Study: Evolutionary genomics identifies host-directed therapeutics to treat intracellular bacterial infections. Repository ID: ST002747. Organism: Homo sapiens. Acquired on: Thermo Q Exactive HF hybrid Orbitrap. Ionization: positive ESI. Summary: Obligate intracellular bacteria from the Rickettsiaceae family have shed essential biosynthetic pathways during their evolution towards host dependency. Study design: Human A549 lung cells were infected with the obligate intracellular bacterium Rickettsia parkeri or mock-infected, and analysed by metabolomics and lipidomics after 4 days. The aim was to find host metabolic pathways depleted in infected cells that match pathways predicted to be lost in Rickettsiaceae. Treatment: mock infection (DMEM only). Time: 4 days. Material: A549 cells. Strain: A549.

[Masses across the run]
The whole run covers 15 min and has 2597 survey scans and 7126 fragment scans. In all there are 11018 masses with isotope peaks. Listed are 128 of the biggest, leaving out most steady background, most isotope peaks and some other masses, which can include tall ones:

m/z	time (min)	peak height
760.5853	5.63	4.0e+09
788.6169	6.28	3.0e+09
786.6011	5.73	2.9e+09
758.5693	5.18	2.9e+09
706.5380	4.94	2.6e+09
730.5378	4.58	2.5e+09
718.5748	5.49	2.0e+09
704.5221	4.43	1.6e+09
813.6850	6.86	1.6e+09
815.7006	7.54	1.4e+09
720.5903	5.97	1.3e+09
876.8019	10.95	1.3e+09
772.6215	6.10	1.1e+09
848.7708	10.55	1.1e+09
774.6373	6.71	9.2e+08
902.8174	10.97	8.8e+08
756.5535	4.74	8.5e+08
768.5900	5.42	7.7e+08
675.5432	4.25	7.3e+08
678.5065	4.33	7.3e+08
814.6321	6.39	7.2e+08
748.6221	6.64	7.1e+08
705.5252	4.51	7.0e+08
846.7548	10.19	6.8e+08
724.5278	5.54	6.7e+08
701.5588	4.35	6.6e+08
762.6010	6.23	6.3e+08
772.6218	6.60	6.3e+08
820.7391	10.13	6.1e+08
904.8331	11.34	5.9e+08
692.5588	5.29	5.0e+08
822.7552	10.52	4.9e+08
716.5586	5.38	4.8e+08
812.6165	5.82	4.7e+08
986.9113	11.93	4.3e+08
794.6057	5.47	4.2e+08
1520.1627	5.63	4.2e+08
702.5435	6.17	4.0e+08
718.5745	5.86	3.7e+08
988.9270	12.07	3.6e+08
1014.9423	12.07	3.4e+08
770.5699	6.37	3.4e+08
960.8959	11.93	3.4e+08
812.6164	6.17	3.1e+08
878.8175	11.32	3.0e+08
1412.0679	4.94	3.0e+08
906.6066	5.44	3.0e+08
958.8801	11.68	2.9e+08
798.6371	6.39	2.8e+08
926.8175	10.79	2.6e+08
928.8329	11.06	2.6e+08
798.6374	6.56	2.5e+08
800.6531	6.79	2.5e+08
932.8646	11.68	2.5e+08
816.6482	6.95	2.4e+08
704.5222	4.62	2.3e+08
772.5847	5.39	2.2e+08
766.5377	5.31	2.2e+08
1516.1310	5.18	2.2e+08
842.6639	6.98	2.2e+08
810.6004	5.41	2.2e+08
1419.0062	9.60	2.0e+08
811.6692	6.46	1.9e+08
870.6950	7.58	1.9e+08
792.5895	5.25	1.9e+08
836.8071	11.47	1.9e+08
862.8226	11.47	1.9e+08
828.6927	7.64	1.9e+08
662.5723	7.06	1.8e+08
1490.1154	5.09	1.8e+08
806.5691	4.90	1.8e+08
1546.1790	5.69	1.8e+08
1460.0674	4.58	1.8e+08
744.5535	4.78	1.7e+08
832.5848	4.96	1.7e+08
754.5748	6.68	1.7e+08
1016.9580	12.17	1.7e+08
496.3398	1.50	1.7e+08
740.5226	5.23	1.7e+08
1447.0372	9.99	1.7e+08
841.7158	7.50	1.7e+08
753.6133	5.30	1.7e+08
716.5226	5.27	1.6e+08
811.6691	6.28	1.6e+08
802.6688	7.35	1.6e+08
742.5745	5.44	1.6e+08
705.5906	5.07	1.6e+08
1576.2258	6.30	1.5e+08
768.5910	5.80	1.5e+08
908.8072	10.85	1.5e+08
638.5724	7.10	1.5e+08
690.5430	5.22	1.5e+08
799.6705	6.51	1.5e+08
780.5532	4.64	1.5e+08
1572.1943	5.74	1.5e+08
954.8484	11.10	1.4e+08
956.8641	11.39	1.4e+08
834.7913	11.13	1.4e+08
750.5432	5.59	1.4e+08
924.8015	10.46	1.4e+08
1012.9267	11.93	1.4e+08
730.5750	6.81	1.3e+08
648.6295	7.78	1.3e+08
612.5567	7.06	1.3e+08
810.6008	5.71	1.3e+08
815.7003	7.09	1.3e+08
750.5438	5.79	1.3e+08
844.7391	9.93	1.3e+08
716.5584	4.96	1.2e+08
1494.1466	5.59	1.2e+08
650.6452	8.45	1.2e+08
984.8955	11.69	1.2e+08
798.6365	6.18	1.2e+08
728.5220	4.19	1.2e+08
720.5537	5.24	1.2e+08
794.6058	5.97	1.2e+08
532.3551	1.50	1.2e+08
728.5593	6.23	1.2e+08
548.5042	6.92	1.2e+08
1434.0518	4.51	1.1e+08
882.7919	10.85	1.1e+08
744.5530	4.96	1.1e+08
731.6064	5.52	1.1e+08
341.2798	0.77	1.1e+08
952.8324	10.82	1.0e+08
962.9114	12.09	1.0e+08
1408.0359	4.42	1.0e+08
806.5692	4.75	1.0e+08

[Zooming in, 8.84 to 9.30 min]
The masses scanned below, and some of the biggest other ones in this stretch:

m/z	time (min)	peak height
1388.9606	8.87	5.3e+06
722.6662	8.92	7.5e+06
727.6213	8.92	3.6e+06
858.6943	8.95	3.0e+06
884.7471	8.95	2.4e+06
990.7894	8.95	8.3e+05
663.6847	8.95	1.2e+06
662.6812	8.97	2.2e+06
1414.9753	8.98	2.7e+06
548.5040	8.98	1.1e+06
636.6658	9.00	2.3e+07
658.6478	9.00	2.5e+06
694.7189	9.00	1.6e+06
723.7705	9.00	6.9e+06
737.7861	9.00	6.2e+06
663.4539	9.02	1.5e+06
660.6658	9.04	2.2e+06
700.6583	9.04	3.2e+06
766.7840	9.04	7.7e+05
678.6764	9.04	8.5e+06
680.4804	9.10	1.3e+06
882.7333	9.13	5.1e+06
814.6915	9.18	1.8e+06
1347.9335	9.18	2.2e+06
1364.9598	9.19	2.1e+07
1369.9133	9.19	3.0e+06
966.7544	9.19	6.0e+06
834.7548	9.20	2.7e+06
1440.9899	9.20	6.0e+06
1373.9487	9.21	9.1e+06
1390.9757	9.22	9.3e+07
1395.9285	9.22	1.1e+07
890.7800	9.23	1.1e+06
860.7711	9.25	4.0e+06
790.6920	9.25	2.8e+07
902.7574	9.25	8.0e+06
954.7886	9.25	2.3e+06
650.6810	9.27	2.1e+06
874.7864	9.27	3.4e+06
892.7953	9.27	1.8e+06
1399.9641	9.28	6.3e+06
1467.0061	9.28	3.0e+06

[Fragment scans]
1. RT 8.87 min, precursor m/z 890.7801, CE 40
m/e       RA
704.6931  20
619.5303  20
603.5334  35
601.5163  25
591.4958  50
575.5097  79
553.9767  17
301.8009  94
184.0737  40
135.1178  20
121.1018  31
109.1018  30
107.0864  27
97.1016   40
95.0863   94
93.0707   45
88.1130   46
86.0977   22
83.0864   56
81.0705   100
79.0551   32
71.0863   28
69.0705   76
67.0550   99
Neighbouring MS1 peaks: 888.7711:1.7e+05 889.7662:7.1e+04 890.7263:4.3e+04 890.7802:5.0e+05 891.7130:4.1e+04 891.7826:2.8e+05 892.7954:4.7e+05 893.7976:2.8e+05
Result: Low-mass fragments fit 135.1178 C10H15+, 121.1018 C9H13+, 109.1018 C8H13+, 107.0864 C8H11+, 97.1016 C7H13+, 95.0863 C7H11+, 93.0707 C7H9+, 88.1130 C5H14N+, 83.0864 C6H11+, 81.0705 C6H9+, 79.0551 C6H7+, 71.0863 C5H11+, 69.0705 C5H9+, 67.0550 C5H7+.

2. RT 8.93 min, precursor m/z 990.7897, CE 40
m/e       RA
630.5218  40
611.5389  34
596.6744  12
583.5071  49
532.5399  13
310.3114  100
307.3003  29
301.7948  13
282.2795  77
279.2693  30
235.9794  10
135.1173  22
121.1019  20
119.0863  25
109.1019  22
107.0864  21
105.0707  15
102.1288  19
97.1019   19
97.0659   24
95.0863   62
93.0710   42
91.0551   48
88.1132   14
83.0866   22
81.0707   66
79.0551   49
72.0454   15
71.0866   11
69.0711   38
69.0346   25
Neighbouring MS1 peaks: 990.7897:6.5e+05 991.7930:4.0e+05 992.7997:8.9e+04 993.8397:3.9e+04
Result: Low-mass fragments fit 135.1173 C10H15+, 121.1019 C9H13+, 119.0863 C9H11+, 109.1019 C8H13+, 107.0864 C8H11+, 105.0707 C8H9+, 102.1288 C6H16N+, 97.1019 C7H13+, 97.0659 C6H9O+, 95.0863 C7H11+, 93.0710 C7H9+, 91.0551 C7H7+, 88.1132 C5H14N+, 83.0866 C6H11+, 81.0707 C6H9+, 79.0551 C6H7+, 72.0454 C3H6NO+. Often a marker: 91.0551 (benzyl or tropylium); isomers are possible.

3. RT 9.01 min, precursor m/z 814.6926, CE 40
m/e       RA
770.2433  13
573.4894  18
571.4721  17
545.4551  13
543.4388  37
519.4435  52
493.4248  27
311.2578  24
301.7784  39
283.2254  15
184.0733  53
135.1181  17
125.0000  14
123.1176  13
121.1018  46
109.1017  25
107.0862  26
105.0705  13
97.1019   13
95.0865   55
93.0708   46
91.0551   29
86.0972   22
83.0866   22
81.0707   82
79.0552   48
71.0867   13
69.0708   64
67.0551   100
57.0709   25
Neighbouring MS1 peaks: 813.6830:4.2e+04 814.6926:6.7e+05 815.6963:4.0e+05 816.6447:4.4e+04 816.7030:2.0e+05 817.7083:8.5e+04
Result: Low-mass fragments fit 135.1181 C10H15+, 123.1176 C9H15+, 121.1018 C9H13+, 109.1017 C8H13+, 107.0862 C8H11+, 105.0705 C8H9+, 97.1019 C7H13+, 95.0865 C7H11+, 93.0708 C7H9+, 91.0551 C7H7+, 86.0972 C5H12N+, 83.0866 C6H11+, 81.0707 C6H9+, 79.0552 C6H7+, 69.0708 C5H9+, 67.0551 C5H7+. Often a marker: 91.0551 (benzyl or tropylium); isomers are possible.

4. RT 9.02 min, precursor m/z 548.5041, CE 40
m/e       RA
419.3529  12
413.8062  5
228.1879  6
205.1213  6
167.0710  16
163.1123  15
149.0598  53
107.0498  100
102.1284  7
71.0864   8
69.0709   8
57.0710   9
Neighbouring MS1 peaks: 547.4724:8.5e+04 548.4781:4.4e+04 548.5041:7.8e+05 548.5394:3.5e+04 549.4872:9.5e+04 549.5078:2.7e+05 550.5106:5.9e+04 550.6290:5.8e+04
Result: Likely Irganox 1076, CCCCCCCCCCCCCCCCCCOC(=O)CCc1cc(C(C)(C)C)c(O)c(C(C)(C)C)c1 or a close isomer (C35H62O3, [M+NH4]+). Class: Fatty Acyls.
Peak formulas, by exact mass: 57.0710 = C4H9+; 69.0709 = C5H9+; 71.0864 = C5H11+; 107.0498 = C7H7O+; 149.0598 = C9H9O2+; 163.1123 = C11H15O+; 167.0710 = C9H11O3+

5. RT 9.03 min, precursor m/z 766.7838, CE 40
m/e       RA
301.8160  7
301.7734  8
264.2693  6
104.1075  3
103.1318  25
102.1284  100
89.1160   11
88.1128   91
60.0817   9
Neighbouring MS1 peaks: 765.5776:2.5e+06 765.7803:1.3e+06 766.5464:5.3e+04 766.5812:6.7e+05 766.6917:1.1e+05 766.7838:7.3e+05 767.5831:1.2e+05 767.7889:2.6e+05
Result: Low-mass fragments fit 102.1284 C6H16N+, 88.1128 C5H14N+, 60.0817 C3H10N+. The spectrum may be mixed.

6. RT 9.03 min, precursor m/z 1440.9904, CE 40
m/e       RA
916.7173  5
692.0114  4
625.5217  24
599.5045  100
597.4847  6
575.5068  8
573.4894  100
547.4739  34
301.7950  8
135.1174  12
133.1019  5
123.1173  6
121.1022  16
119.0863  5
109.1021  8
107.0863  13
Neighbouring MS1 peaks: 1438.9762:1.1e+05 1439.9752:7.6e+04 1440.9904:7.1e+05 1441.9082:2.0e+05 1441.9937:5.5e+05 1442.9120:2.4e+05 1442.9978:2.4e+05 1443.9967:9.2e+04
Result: Best ion formula, uncertain: C79H144NO17P2+. Much of the strong signal is not assigned to this ion.

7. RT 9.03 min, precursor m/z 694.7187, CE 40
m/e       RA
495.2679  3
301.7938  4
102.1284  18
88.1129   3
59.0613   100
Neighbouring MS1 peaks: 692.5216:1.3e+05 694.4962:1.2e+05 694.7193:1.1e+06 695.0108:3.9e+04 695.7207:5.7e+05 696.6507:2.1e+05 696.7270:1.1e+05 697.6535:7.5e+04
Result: Ranked ion formulas (unconfirmed): C44H92N3O2+, score 0.52. Under C44H92N3O2+: fragment formulas: 102.1284 C6H16N+, 59.0613 C2H7N2+.

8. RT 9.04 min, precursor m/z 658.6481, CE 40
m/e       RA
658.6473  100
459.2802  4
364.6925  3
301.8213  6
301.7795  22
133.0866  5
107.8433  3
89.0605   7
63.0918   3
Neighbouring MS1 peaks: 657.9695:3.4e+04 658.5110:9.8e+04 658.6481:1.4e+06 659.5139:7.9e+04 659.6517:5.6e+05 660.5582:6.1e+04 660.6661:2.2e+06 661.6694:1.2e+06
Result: Low-mass fragments fit 133.0866 C6H13O3+, 89.0605 C4H9O2+. Often a marker: 133.0866 (polyethylene glycol unit), 89.0605 (polyethylene glycol unit); isomers are possible.

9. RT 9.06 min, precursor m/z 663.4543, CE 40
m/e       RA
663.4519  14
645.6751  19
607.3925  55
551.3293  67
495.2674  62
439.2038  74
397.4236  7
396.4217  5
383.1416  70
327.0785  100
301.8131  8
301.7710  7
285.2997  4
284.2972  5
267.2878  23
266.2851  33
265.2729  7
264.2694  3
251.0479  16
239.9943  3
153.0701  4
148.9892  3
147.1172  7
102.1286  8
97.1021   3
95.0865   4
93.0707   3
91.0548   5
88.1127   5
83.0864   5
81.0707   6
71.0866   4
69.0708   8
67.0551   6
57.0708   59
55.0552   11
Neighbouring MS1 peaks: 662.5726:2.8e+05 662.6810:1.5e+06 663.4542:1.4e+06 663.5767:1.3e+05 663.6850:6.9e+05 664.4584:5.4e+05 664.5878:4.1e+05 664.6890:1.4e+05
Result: Low-mass fragments fit 147.1172 C11H15+, 102.1286 C6H16N+, 91.0548 C7H7+, 81.0707 C6H9+, 69.0708 C5H9+, 67.0551 C5H7+, 57.0708 C4H9+.

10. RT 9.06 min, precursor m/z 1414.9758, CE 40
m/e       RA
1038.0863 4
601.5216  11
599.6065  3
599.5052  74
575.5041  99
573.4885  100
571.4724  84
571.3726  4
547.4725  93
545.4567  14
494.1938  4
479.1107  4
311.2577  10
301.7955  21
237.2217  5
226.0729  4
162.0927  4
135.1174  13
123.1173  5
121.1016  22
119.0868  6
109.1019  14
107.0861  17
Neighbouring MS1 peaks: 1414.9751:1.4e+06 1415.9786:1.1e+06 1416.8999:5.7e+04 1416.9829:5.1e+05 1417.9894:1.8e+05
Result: Best ion formula, uncertain: C77H142NO17P2+. Much of the strong signal is not assigned to this ion.

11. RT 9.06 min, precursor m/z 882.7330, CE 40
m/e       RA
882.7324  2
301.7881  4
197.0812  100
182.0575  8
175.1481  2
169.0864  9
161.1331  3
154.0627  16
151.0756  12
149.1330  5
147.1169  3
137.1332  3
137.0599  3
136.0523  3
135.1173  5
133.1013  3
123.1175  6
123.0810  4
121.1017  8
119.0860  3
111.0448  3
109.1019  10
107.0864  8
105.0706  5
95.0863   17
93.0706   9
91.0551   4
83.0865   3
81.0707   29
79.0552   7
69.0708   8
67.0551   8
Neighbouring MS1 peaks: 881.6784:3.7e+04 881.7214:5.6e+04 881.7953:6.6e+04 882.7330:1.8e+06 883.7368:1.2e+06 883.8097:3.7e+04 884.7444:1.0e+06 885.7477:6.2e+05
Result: [M+NH4]+ of C59H92O4; best candidate, uncertain: Ubiquinol, COc1c(O)c(C)c(CC=C(C)CCC=C(C)CCC=C(C)CCC=C(C)CCC=C(C)CCC=C(C)CCC=C(C)CCC=C(C)CCC=C(C)CCC=C(C)C)c(O)c1OC.
Peak formulas, by exact mass: 67.0551 = C5H7+; 69.0708 = C5H9+; 79.0552 = C6H7+; 81.0707 = C6H9+; 93.0706 = C7H9+; 95.0863 = C7H11+; 105.0706 = C8H9+; 107.0864 = C8H11+; 109.1019 = C8H13+; 121.1017 = C9H13+; 123.1175 = C9H15+; 135.1173 = C10H15+; 149.1330 = C11H17+; 151.0756 = C9H11O2+; 154.0627 = C8H10O3+•; 169.0864 = C9H13O3+; 197.0812 = C10H13O4+; 882.7324 = C59H96NO4+ (precursor)
Ranked candidates for C59H92O4 [M+NH4]+: Ubiquinol, COc1c(O)c(C)c(CC=C(C)CCC=C(C)CCC=C(C)CCC=C(C)CCC=C(C)CCC=C(C)CCC=C(C)CCC=C(C)CCC=C(C)CCC=C(C)C)c(O)c1OC (70%); not listed (30%)

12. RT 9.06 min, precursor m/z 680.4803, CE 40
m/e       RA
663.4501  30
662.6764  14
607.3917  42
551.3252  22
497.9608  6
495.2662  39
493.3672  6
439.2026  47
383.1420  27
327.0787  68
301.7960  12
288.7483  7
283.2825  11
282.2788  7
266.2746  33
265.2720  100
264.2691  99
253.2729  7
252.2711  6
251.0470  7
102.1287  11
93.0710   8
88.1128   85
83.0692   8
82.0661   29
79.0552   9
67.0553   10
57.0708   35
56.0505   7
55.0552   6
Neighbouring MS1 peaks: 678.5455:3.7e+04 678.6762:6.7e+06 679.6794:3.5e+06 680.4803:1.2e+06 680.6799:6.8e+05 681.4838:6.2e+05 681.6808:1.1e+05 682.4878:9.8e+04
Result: Best ion formula, uncertain: C42H67NO4P+.

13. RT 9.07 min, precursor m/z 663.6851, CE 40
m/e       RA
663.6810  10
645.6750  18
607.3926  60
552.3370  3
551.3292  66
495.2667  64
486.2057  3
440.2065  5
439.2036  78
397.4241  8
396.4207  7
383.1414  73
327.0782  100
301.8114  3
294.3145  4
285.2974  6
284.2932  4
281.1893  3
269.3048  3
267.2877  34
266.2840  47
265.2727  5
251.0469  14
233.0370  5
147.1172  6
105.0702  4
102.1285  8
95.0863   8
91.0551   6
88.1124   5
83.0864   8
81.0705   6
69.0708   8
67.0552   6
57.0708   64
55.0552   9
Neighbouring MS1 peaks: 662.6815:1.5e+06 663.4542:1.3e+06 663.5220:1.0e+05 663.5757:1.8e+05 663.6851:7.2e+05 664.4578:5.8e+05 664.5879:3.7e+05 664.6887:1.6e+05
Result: Best ion formula, uncertain: C44H88NO2+. What was isolated is the M+1 isotope of that ion. The spectrum may be mixed.

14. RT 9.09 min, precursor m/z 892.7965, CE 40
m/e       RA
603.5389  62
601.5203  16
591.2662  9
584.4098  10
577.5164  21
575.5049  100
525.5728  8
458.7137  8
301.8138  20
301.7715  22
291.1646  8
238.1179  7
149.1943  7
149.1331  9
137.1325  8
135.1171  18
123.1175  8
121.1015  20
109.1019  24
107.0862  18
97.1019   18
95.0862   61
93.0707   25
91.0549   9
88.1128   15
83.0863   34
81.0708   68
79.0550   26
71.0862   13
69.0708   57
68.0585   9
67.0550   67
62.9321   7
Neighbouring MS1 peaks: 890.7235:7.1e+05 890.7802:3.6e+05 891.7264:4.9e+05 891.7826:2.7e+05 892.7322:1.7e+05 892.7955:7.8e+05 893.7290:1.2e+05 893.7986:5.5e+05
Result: Best ion formula, uncertain: C55H106NO7+.
Peak formulas, by exact mass: 67.0550 = C5H7+; 69.0708 = C5H9+; 71.0862 = C5H11+; 79.0550 = C6H7+; 81.0708 = C6H9+; 83.0863 = C6H11+; 91.0549 = C7H7+; 93.0707 = C7H9+; 95.0862 = C7H11+; 97.1019 = C7H13+; 107.0862 = C8H11+; 109.1019 = C8H13+; 121.1015 = C9H13+; 123.1175 = C9H15+; 135.1171 = C10H15+; 137.1325 = C10H17+; 149.1331 = C11H17+; 603.5389 = C39H71O4+

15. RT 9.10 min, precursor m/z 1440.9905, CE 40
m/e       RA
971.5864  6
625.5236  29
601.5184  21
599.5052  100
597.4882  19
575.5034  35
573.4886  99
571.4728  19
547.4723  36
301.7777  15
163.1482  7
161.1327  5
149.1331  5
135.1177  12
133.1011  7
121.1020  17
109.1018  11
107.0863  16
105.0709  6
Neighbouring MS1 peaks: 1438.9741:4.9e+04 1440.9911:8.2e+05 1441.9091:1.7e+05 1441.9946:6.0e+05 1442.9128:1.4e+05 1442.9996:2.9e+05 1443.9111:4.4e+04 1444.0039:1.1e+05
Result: Best ion formula, uncertain: C79H144NO17P2+. Much of the strong signal is not assigned to this ion.

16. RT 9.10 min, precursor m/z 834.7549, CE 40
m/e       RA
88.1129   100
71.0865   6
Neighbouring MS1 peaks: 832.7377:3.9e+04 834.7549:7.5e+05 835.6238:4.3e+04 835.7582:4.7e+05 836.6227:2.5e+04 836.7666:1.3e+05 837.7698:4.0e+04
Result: Best ion formula, uncertain: C52H100NO6+. Class: Glycerolipids.
Peak formulas, by exact mass: 71.0865 = C5H11+

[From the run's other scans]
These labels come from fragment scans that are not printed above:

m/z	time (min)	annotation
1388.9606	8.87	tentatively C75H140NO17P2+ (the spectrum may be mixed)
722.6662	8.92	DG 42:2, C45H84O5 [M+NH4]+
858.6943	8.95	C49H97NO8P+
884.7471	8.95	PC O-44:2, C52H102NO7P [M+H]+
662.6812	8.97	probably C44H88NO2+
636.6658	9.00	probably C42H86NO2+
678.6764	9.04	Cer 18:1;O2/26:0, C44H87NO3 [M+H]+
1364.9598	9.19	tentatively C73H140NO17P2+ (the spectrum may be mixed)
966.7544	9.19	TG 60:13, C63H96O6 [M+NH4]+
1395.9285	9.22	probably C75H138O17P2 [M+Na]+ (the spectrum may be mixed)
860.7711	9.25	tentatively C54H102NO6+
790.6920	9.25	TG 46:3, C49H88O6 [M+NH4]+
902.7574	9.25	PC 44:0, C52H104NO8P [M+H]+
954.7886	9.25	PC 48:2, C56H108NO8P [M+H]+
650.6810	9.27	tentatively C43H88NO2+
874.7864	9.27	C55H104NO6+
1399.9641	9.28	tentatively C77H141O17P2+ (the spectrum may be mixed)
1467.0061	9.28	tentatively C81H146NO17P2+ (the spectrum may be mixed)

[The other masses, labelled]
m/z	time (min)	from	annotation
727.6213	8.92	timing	probably [M+Na]+ of the molecule that gives 722.6662 (DG 42:2)
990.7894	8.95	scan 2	unassigned
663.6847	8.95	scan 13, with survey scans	probably an isotope peak of 662.6812
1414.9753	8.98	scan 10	tentatively C77H142NO17P2+ (the spectrum may be mixed)
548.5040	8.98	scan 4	likely Irganox 1076 or an isomer, C35H62O3 [M+NH4]+, usually a lab contaminant
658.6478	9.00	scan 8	unassigned
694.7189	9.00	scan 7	unassigned
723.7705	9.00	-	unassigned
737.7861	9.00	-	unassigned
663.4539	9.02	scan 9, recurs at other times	unassigned (perhaps background, or a peak's tail)
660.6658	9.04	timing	probably [M+H-H2O]+ of the molecule that gives 678.6764 (Cer 18:1;O2/26:0)
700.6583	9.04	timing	probably [M+Na]+ of the molecule that gives 678.6764 (Cer 18:1;O2/26:0)
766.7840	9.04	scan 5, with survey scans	probably an isotope peak of 765.7803
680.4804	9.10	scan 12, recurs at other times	tentatively C42H67NO4P+ (perhaps background, or a peak's tail)
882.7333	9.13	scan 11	tentatively Ubiquinol, C59H92O4 [M+NH4]+
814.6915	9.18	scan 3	unassigned
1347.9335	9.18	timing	probably [M+H]+ of the molecule that gives 1364.9598 (tentatively C73H136O17P2)
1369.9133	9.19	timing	probably [M+Na]+ of the molecule that gives 1364.9598 (tentatively C73H136O17P2)
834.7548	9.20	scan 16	tentatively C52H100NO6+
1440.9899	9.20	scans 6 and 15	tentatively C79H144NO17P2+ (the spectrum may be mixed)
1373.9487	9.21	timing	probably [M+H]+ of the molecule that gives 1395.9285 (C75H138O17P2)
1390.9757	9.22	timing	probably [M+NH4]+ of the molecule that gives 1395.9285 (C75H138O17P2)
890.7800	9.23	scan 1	unassigned
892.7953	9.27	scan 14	tentatively C55H106NO7+

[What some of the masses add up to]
- At 8.92 min, 2 masses probably come from one molecule, DG 42:2 (C45H84O5): 722.6662 [M+NH4]+ and 727.6213 [M+Na]+.
- At 9.04 min, 3 masses probably come from one molecule, Cer 18:1;O2/26:0 (C44H87NO3): 678.6764 [M+H]+, 700.6583 [M+Na]+ and 660.6658 [M+H-H2O]+.
- At 9.19 min, 3 masses probably come from one molecule, C73H136O17P2: 1364.9598 [M+NH4]+, 1347.9335 [M+H]+ and 1369.9133 [M+Na]+.
- At 9.22 min, 3 masses probably come from one molecule, C75H138O17P2: 1395.9285 [M+Na]+, 1373.9487 [M+H]+ and 1390.9757 [M+NH4]+.